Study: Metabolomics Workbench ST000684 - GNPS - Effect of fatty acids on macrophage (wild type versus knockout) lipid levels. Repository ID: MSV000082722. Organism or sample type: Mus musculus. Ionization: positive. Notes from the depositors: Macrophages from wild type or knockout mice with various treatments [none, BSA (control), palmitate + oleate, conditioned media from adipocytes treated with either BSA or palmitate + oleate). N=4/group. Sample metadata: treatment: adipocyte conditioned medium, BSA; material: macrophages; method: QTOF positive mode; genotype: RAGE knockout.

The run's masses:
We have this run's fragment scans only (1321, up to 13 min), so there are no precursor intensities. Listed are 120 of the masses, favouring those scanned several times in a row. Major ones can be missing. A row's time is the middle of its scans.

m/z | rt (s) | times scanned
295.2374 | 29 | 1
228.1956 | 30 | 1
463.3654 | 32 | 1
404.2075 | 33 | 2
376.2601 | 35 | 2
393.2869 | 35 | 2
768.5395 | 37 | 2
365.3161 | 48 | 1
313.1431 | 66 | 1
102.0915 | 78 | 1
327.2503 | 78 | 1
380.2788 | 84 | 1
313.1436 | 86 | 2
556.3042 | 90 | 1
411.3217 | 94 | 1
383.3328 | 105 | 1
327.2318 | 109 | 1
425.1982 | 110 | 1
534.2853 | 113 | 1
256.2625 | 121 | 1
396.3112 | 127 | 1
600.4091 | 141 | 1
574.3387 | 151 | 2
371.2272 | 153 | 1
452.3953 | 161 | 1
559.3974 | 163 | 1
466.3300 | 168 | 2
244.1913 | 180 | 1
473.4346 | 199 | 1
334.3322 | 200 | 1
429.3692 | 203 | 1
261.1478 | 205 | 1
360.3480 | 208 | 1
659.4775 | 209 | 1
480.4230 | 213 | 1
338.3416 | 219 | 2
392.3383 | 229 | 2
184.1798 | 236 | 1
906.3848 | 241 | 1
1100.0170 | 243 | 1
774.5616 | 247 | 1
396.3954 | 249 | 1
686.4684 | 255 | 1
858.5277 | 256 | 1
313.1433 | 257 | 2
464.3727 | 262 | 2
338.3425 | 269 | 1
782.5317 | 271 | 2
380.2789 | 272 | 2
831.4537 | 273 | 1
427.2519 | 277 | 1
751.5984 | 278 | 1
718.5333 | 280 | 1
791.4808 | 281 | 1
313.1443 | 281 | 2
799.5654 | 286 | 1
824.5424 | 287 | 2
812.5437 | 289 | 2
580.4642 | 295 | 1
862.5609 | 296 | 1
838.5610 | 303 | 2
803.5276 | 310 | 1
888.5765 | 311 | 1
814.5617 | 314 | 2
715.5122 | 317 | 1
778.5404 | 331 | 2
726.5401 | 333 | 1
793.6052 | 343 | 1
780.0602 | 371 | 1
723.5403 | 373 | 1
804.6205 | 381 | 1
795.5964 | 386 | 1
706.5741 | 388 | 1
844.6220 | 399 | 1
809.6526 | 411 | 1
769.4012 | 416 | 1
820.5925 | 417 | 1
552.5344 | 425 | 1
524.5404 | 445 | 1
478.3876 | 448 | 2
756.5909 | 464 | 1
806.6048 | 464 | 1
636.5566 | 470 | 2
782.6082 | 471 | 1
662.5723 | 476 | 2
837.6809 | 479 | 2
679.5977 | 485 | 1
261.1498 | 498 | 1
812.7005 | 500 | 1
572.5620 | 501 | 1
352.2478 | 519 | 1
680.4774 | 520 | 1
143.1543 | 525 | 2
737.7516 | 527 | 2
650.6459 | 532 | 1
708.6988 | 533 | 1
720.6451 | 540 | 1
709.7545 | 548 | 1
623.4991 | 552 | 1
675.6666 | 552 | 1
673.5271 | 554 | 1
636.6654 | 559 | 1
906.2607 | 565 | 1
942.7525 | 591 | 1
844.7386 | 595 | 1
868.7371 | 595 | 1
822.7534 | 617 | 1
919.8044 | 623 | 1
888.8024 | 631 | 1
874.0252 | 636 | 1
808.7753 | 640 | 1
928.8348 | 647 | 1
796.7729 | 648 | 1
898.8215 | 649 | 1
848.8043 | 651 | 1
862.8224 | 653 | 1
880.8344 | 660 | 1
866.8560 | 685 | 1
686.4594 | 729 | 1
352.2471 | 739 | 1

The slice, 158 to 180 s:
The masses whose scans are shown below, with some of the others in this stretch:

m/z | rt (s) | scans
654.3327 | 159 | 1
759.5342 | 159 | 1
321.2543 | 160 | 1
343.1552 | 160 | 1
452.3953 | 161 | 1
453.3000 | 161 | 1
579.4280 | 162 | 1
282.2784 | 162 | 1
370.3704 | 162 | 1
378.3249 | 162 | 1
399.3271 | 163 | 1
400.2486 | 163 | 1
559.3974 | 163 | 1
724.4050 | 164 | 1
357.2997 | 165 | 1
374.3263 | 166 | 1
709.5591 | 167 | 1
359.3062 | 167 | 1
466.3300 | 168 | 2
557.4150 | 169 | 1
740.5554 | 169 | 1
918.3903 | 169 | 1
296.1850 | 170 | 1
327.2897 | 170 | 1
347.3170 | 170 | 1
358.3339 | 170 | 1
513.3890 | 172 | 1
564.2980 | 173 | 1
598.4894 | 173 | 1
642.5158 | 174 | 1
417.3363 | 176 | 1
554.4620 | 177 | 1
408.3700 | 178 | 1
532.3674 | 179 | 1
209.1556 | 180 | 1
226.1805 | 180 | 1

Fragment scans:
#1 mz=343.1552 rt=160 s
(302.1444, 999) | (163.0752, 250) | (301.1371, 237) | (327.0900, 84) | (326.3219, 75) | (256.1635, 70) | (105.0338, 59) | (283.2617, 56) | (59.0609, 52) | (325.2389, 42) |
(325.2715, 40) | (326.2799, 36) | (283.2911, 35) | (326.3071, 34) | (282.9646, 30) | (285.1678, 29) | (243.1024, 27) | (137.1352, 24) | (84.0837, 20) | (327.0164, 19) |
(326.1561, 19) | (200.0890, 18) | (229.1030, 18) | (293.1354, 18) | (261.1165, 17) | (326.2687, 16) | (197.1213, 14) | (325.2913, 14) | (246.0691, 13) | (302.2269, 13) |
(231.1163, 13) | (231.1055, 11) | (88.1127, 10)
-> Ion formula probably C20H23O5+. Much of the strong signal is not assigned to this ion.

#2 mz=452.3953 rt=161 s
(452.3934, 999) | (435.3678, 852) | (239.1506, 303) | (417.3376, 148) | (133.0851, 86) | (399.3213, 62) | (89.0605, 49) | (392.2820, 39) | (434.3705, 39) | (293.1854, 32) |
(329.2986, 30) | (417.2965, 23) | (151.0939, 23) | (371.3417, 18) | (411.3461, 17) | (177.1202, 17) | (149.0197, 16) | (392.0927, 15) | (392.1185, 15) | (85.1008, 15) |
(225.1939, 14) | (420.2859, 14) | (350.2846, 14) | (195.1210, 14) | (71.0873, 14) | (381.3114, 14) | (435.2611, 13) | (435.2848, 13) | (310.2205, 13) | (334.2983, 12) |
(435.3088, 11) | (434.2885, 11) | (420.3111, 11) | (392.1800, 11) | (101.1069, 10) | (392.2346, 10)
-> [M+NH4]+ of C24H50O6; a weak lead is CCCCCCCCCCCCCCOCCOCCOCCOCCOCCO or something close to it. A better scan would help confirm this.
Peak assignments:
  m/z 452.3934 precursor
  m/z 435.3678 C24H51O6+ (NH3 lost)

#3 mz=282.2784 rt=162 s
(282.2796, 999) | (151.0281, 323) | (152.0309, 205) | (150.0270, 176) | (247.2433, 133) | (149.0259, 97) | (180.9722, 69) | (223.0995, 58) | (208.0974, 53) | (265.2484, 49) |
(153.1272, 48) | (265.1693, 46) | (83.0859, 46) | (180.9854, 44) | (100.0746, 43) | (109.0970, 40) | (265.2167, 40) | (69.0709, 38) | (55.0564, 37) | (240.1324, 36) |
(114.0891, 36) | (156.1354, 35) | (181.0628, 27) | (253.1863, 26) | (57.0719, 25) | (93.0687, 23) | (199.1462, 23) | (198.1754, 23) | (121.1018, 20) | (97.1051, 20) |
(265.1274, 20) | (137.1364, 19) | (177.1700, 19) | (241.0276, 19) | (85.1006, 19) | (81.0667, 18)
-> Ion formula probably C18H36NO+.

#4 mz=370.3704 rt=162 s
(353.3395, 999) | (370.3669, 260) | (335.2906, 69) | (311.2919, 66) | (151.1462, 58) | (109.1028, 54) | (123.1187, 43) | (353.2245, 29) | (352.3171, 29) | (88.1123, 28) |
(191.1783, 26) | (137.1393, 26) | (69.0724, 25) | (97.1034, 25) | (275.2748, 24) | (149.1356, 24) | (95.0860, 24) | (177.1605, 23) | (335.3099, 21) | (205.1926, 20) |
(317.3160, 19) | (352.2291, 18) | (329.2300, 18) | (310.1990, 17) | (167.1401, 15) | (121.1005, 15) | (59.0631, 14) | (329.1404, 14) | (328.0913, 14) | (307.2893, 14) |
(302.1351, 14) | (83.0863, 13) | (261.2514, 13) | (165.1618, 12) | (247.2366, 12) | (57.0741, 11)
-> Ion formula probably C23H48NO2+. A better scan would help confirm this.
Peak assignments:
  m/z 370.3669 precursor
  m/z 353.3395 C23H45O2+ (NH3 lost)

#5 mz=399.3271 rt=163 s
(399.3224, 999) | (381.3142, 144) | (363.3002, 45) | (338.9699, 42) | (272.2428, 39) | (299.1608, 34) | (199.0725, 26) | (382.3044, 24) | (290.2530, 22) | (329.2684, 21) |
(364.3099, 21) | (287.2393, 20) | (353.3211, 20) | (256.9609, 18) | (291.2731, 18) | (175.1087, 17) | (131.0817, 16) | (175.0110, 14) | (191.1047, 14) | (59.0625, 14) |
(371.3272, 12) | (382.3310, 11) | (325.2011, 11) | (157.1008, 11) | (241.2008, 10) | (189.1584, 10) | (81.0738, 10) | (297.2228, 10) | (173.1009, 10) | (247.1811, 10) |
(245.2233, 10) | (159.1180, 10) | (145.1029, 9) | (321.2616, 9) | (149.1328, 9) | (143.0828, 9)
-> Ion formula probably C27H43O2+.

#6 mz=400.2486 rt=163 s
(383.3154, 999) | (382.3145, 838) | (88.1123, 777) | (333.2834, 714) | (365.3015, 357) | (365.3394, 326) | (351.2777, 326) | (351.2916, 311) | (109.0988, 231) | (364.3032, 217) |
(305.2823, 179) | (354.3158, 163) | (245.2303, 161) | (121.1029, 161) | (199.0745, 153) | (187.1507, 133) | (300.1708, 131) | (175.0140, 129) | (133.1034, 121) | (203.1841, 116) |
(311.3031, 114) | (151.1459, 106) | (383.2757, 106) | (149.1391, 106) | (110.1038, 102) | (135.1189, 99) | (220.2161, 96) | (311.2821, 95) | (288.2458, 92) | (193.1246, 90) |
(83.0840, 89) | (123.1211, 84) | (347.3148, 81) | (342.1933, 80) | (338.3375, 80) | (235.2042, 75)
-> Small ions: 149.1391 C5H17N4O+, 88.1123 C5H14N+. No formula scored well. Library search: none.

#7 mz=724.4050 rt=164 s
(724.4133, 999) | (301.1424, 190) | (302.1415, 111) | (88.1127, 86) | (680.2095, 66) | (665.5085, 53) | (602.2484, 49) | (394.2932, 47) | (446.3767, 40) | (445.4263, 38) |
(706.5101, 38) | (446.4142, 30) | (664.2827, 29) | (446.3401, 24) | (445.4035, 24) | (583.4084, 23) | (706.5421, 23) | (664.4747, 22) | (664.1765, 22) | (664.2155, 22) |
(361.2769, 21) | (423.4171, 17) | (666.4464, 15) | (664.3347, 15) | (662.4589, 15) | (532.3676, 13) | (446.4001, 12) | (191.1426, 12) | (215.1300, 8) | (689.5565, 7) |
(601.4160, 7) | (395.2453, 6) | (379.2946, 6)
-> Small ions: 88.1127 C5H14N+. Tentative formulas, best first: C34H63NO13P+, score 0.10. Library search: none.

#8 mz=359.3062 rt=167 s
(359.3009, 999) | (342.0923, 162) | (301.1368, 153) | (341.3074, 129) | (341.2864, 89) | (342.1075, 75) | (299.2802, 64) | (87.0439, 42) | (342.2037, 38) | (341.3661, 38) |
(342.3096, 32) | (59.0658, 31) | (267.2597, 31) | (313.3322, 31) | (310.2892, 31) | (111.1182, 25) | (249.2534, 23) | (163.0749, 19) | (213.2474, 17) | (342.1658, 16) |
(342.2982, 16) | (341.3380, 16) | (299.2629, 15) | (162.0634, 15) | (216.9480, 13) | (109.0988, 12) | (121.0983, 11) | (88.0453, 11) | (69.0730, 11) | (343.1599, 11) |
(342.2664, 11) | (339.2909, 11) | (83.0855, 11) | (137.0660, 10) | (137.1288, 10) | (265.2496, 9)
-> Precursor loses C6H10O4 to 213.2474. Small ions: 87.0439 C4H7O2+, 83.0855 C6H11+. No formula scored well. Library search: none.

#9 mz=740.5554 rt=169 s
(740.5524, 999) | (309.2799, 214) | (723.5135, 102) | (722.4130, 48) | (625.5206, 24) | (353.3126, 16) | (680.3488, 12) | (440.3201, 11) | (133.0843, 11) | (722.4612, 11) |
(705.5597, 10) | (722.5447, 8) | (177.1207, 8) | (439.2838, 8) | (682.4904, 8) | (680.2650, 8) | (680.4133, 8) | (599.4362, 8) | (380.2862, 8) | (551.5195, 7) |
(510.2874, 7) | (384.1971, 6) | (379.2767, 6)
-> Likely formula C38H74O12 ([M+NH4]+, ion C38H78NO12+). Likely class: Fatty Acyls. A better scan would help confirm this.
Peak assignments:
  m/z 740.5524 precursor
  m/z 440.3201 C21H46NO8+
  m/z 309.2799 C20H37O2+
Candidates for C38H74O12 [M+NH4]+, with the chance of each:
  CCCCCCCCC=CCCCCCCCC(=O)OCCOCCOCCOCCOCCOCCOCCOCCOCCOCCO (in silico) 15%
  none of these 85%

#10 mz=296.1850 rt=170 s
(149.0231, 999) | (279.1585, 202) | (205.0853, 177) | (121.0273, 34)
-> [M+NH4]+ of C16H22O4; probably Dibutyl phthalate, CCCCOC(=O)c1ccccc1C(=O)OCCCC or a near isomer.
Peak assignments:
  m/z 279.1585 C16H23O4+ (NH3 lost)
  m/z 149.0231 C8H5O3+
Candidates for C16H22O4 [M+NH4]+, with the chance of each:
  Dibutyl phthalate, CCCCOC(=O)c1ccccc1C(=O)OCCCC 45%
  Diisobutyl phthalate, CC(C)COC(=O)c1ccccc1C(=O)OCC(C)C 3%
  none of these 52%

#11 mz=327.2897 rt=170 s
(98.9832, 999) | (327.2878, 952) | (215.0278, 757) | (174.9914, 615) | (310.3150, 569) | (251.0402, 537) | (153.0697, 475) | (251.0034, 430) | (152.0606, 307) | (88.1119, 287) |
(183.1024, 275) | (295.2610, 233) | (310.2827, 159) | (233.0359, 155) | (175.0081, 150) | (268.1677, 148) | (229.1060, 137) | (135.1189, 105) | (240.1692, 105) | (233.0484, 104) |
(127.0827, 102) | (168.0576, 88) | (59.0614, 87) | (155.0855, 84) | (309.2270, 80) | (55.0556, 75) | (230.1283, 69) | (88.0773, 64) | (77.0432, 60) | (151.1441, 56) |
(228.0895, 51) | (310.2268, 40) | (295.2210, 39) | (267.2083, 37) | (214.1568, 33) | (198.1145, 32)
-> Small ions: 88.1119 C5H14N+, 59.0614 C2H7N2+. No formula scored well. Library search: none.

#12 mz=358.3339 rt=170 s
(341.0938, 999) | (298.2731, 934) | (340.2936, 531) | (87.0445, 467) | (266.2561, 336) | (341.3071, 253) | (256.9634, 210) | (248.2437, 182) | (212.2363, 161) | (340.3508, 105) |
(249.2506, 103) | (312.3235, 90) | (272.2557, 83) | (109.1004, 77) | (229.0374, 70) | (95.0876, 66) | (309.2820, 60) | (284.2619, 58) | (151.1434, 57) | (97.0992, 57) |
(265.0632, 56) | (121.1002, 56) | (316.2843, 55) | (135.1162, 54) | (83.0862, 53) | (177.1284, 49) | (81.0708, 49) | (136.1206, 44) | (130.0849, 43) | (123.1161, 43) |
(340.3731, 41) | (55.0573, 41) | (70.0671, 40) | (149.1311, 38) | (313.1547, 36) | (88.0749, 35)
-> Precursor loses NH3 to 341.3071. Small ions: 135.1162 C10H15+, 109.1004 C8H13+, 87.0445 C4H7O2+, 83.0862 C6H11+. No formula scored well. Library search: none.

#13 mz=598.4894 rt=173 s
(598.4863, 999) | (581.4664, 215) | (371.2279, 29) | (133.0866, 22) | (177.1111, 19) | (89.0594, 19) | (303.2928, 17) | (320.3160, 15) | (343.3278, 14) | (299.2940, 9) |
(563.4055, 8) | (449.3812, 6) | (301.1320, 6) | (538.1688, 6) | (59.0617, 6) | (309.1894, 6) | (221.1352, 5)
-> Ion formula C31H68NO9+; adduct and structure open. A better scan would help confirm this.

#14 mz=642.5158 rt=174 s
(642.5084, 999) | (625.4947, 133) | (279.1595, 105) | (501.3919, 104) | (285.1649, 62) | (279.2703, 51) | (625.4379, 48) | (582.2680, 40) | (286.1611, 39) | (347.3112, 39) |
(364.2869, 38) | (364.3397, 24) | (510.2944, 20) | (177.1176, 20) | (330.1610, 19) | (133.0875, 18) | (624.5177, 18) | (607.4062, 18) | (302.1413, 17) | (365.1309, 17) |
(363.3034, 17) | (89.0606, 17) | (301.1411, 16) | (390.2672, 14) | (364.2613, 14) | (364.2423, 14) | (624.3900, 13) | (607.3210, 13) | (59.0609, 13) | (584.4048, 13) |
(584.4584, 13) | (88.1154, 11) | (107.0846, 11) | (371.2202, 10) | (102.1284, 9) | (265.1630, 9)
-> Small ions: 102.1284 C6H16N+, 89.0606 C4H9O2+, 59.0609 C2H7N2+. No formula scored well. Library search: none.

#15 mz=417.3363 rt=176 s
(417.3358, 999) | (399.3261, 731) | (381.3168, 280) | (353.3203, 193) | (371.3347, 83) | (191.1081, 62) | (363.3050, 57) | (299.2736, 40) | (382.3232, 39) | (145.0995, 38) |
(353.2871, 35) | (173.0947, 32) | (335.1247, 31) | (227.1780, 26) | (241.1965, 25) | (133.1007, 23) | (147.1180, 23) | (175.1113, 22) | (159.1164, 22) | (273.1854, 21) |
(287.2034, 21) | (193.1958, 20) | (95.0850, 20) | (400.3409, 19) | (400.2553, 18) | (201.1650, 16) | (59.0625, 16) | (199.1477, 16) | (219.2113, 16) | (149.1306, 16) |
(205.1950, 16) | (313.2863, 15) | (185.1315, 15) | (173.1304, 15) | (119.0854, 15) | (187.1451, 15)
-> Likely formula C27H44O3 ([M+H]+, ion C27H45O3+).
Peak assignments:
  m/z 417.3358 precursor
  m/z 399.3261 C27H43O2+ (H2O lost)
  m/z 381.3168 C27H41O+ (2 H2O lost)
  m/z 363.3050 C27H39+ (3 H2O lost)
  m/z 353.3203 C26H41+ (CH2O2 + H2O lost)
  m/z 299.2736 C22H35+
Candidates for C27H44O3 [M+H]+, with the chance of each:
  DHCEO, CC(C)CCCC(C)C1CCC2C3=CC(=O)C4(O)CC(O)CCC4(C)C3CCC21C 6%
  CC(C)CCCC(C)C1CCC2C3CC(=O)C4CC(=O)C(O)CC4(C)C3CCC12C 6%
  CC(C)CCCC(C)C1CCC2C3C(=O)C(=O)C4CC(O)CCC4(C)C3CCC12C 6%
  2,22,25-trideoxyecdysone, CC(C)CCCC(C)C1CCC2(O)C3=CC(=O)C4CC(O)CCC4(C)C3CCC12C 5%
  none of these 77%

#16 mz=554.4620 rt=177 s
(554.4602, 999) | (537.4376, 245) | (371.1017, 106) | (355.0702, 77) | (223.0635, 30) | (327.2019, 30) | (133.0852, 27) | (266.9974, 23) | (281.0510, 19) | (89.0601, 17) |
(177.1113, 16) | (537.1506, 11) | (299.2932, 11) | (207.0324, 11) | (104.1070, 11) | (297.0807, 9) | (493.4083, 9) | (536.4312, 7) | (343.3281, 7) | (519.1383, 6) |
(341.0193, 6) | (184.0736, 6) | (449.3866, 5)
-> Likely siloxane background ion.

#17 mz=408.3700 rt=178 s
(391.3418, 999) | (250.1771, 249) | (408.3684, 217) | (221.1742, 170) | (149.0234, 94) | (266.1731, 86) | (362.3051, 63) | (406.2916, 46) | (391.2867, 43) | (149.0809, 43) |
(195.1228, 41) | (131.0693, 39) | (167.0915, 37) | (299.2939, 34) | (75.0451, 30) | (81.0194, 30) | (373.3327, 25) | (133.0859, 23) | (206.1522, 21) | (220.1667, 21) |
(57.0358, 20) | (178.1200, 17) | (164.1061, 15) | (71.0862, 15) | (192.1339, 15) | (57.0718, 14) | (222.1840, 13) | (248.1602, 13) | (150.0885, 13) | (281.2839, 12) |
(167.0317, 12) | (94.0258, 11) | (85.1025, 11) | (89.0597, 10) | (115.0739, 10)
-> Ion formula probably C22H50NO5+.
Peak assignments:
  m/z 408.3684 precursor
  m/z 391.3418 C22H47O5+ (NH3 lost)
  m/z 221.1742 C11H25O4+
  m/z 195.1228 C8H19O5+
  m/z 149.0809 C6H13O4+
Candidates for C22H46O5 [M+NH4]+, with the chance of each:
  2-[2-[2-(2-tetradecoxyethoxy)ethoxy]ethoxy]ethanol, CCCCCCCCCCCCCCOCCOCCOCCOCCO 21%
  CC(C)CCCC(C)CCCC(C)CCCOCC(O)COCC(O)CO 14%
  3-(3-hexadecoxy-2-hydroxypropoxy)propane-1,2-diol, CCCCCCCCCCCCCCCCOCC(O)COCC(O)CO 3%
  none of these 62%

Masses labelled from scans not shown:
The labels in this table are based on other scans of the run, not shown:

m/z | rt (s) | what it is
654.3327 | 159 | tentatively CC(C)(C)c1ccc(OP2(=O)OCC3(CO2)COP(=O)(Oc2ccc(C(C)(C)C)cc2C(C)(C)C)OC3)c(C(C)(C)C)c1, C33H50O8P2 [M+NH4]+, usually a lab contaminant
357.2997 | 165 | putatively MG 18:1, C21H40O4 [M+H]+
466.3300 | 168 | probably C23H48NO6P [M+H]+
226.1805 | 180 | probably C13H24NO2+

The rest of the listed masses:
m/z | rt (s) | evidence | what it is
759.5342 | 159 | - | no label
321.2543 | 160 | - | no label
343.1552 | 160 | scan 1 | tentatively C20H23O5+ (the spectrum may be mixed)
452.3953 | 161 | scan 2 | tentatively CCCCCCCCCCCCCCOCCOCCOCCOCCOCCO or an isomer, C24H50O6 [M+NH4]+, usually a lab contaminant
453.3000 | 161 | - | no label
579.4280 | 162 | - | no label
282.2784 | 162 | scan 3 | tentatively C18H36NO+
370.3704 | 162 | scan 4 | tentatively C23H48NO2+
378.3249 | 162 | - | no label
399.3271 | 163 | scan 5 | tentatively C27H43O2+
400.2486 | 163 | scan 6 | no label
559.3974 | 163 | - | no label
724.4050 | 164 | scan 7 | no label
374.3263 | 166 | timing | probably [M+NH4]+ of the molecule that gives 357.2997 (putatively MG 18:1)
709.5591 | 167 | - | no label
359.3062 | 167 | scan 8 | no label
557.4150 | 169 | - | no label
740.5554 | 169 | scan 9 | probably C38H74O12 [M+NH4]+
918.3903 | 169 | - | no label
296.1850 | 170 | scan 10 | likely Dibutyl phthalate or an isomer, C16H22O4 [M+NH4]+, usually a lab contaminant
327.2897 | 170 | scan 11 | no label
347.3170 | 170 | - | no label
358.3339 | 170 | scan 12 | no label
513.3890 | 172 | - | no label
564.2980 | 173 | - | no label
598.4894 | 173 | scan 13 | probably C31H68NO9+, in a PEG-type series, so probably a contaminant
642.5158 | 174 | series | likely a PEG-type polymer or detergent, in a series 44.026 Da apart in neutral mass
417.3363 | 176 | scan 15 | probably C27H44O3 [M+H]+
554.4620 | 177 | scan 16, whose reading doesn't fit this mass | likely a PEG-type polymer or detergent, in a series 44.026 Da apart in neutral mass
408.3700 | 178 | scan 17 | tentatively C22H50NO5+
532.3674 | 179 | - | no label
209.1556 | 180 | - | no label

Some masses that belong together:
- At 165 s, 2 masses probably come from one molecule, putatively MG 18:1 (C21H40O4): 357.2997 [M+H]+ and 374.3263 [M+NH4]+.